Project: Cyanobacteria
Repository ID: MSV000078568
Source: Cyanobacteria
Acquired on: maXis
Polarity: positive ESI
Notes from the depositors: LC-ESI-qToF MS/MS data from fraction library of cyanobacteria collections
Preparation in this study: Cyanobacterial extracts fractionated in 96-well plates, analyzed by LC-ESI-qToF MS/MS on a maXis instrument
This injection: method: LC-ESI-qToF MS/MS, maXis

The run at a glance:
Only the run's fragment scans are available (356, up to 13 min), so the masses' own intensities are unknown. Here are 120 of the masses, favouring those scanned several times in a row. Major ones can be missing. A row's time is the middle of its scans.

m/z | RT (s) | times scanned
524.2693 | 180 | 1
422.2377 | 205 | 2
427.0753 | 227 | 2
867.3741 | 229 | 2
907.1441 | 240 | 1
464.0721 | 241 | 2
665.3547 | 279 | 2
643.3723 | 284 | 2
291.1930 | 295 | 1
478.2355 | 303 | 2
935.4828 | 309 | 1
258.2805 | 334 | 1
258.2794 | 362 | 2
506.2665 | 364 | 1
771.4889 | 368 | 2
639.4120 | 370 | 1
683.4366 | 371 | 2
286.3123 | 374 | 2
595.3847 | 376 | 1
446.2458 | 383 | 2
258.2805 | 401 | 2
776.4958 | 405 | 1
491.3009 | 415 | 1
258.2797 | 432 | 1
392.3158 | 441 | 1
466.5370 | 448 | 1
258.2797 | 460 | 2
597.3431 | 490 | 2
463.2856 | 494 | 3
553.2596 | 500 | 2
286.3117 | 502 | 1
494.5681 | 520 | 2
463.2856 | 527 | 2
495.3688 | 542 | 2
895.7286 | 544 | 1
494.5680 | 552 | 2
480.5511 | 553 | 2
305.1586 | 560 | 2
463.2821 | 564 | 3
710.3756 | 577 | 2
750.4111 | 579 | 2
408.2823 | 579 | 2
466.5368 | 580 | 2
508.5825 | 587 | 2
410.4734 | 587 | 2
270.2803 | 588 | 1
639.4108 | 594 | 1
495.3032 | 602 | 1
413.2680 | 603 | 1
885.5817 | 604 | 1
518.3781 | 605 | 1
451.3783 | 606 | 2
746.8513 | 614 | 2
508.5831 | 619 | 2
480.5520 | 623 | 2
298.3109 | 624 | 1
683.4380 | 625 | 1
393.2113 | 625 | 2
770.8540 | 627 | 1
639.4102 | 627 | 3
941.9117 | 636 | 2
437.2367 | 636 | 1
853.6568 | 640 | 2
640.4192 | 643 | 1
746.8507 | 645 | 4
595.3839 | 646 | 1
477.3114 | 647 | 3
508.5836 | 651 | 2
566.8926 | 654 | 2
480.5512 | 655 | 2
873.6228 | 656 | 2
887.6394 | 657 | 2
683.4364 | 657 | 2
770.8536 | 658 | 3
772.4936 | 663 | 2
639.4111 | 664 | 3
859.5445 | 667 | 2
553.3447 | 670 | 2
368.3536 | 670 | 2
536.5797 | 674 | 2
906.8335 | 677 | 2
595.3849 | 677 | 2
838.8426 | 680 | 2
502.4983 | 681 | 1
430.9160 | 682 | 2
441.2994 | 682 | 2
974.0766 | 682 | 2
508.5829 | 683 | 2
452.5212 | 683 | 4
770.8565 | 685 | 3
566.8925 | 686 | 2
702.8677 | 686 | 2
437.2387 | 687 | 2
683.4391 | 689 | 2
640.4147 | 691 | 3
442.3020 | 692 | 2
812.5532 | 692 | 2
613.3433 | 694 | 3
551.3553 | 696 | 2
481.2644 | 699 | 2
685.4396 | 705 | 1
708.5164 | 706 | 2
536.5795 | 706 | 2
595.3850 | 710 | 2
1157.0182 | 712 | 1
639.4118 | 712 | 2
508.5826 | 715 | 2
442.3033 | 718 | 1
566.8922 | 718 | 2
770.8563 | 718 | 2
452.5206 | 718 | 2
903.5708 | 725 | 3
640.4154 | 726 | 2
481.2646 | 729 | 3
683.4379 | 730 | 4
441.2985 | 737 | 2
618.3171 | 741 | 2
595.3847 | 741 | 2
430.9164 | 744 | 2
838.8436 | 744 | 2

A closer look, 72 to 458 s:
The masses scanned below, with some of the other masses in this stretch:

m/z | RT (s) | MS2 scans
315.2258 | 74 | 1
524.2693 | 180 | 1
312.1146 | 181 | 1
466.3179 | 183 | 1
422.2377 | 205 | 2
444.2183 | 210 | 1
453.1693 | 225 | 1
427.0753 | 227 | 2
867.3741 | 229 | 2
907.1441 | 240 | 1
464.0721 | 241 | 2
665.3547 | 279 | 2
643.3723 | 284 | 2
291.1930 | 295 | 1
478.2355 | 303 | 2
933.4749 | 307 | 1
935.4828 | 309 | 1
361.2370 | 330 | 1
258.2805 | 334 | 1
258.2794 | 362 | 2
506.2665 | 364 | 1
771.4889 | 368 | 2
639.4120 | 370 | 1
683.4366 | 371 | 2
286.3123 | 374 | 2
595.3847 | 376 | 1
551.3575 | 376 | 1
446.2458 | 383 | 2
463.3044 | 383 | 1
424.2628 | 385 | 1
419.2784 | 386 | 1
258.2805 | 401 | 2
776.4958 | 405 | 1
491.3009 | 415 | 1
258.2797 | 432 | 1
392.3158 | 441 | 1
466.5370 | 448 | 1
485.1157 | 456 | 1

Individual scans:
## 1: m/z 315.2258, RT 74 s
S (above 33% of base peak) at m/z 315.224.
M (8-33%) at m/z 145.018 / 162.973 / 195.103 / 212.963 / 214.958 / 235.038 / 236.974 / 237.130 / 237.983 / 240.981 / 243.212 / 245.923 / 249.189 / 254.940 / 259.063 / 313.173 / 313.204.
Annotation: Tentative composition C14H32N2NaO4+. Another ion of the same compound would help confirm this.

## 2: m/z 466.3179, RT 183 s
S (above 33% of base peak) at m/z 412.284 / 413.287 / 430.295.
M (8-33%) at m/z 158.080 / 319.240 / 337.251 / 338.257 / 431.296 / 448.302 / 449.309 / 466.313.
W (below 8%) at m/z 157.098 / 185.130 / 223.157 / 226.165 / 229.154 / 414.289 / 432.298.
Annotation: [M+H]+ of C26H43NO6, probably glycocholic acid, CC(CCC(=O)NCC(=O)O)C1CCC2C3C(O)CC4CC(O)CCC4(C)C3CC(O)C12C. (p = 0.79).
Chance of each structure for C26H43NO6 [M+H]+: glycocholic acid, CC(CCC(=O)NCC(=O)O)C1CCC2C3C(O)CC4CC(O)CCC4(C)C3CC(O)C12C: 79%; CC(CCC(=O)NCC(=O)O)C1CCC2C3(O)CCC4CC(O)CCC4(C)C3CC(O)C12C: 9%; something else: 12%

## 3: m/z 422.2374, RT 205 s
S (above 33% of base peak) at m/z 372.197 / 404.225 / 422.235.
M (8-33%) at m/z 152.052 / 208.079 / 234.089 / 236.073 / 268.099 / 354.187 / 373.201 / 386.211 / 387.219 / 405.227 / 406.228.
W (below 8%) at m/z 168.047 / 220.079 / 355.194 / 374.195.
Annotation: Tentative composition C23H36NO4S+. (p = 0.59)

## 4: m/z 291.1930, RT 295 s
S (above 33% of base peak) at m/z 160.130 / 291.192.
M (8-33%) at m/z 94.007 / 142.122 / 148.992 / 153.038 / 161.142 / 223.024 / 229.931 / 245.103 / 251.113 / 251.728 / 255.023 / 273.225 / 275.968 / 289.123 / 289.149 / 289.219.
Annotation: Tentative composition C18H27O3+. This scan alone may not settle the call. Some main peaks are unassigned, so the spectrum may be mixed.

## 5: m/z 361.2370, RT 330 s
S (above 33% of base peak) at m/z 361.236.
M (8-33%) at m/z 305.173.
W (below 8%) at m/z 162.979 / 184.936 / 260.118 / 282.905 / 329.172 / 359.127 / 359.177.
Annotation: Tentative composition C22H33O4+. This scan alone may not settle the call.

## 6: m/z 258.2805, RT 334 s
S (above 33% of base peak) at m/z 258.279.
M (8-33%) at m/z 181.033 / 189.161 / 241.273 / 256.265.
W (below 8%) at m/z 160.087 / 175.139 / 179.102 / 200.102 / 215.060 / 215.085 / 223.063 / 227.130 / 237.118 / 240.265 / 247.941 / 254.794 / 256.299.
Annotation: Tentative composition C16H36NO+. This scan alone may not settle the call.

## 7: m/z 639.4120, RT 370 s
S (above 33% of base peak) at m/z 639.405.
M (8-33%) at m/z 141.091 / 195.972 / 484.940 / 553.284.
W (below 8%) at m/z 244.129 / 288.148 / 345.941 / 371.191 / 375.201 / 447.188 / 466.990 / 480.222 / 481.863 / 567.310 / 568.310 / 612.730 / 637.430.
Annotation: Tentative composition C33H60NaO10+. Another ion of the same compound would help confirm this.

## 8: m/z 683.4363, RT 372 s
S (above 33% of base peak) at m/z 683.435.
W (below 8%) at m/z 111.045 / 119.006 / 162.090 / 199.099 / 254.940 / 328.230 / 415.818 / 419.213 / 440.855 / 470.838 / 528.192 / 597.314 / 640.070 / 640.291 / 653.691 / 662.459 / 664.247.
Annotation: Tentative composition C35H64NaO11+. Another ion of the same compound would help confirm this.

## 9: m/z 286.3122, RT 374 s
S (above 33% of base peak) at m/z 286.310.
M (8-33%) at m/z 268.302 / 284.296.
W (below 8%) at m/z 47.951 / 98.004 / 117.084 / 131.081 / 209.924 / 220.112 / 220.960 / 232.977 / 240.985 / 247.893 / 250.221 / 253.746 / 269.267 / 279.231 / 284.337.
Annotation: Tentative composition C18H40NO+. This scan alone may not settle the call.

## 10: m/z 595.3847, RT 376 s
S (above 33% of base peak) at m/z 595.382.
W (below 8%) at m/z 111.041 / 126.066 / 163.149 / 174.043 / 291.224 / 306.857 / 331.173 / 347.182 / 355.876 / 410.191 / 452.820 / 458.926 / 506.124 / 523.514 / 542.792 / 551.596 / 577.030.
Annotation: Tentative composition C31H56NaO9+. Another ion of the same compound would help confirm this.

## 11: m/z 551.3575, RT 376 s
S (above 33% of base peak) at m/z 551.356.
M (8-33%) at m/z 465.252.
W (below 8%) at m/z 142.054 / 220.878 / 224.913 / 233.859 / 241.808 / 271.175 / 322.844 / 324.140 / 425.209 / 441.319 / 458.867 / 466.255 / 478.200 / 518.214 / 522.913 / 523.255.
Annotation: Tentative composition C29H52NaO8+. Another ion of the same compound would help confirm this.

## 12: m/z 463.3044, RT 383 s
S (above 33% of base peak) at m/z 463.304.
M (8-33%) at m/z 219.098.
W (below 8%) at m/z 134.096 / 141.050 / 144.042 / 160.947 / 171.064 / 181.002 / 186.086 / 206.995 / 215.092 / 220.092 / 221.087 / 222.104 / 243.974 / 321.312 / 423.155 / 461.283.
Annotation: Composition C25H44NaO6+; not identified further. Another ion of the same compound would help confirm this.

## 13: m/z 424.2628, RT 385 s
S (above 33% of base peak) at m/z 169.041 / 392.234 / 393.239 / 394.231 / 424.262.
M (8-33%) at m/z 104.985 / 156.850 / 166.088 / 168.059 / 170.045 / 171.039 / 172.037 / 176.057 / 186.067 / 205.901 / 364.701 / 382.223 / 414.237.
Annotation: Tentative composition C24H39ClNO3+. (p = 0.58).
Chance of each structure for C24H38ClNO3 [M+H]+: Malyngamide K, CCCCCCCC(CC=CCCC(=O)NCC(=CCl)C1=CCCCC1=O)OC: 38%; something else: 62%

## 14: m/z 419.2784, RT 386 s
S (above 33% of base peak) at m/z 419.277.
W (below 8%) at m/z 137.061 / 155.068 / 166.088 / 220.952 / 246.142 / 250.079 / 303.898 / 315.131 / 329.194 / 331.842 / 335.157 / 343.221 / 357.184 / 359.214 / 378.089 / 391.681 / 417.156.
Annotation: Composition C23H40NaO5+; not identified further. Another ion of the same compound would help confirm this.

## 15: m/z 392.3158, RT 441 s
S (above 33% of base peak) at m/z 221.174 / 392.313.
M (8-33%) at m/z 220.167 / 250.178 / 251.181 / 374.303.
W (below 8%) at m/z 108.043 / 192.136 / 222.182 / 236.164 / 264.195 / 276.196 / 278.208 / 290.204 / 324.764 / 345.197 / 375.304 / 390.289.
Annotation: Tentative composition C24H42NO3+. This scan alone may not settle the call.

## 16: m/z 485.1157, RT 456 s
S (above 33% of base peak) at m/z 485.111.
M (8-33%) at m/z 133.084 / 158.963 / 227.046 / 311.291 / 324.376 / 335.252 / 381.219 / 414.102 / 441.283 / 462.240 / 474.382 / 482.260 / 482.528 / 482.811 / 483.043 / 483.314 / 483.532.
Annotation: Tentative composition C23H21F3N2NaO3S+. Another ion of the same compound would help confirm this.

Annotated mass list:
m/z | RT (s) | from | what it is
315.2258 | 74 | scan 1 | tentatively C14H32N2NaO4+
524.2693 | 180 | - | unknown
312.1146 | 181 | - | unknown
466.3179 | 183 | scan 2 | likely glycocholic acid, C26H43NO6 [M+H]+
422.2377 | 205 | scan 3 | tentatively C23H36NO4S+
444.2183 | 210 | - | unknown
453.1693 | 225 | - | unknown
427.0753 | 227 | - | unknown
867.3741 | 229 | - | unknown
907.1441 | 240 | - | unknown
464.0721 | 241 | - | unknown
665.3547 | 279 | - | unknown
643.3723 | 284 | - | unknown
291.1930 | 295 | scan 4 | tentatively C18H27O3+ (the spectrum may be mixed)
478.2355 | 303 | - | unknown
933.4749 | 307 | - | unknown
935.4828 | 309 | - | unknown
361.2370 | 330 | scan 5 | tentatively C22H33O4+
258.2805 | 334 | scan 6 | tentatively C16H36NO+
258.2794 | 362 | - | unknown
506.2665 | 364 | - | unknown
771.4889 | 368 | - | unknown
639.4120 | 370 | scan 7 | tentatively C33H60NaO10+
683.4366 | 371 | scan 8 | tentatively C35H64NaO11+
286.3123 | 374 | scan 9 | tentatively C18H40NO+
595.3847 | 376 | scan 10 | tentatively C31H56NaO9+
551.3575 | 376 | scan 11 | tentatively C29H52NaO8+
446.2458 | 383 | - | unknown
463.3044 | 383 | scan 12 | probably C25H44NaO6+
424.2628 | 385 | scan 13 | tentatively C24H39ClNO3+
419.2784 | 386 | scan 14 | probably C23H40NaO5+
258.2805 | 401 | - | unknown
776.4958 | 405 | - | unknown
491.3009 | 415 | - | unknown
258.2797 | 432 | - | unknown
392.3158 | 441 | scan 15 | tentatively C24H42NO3+
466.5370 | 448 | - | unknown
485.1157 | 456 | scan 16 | tentatively C23H21F3N2NaO3S+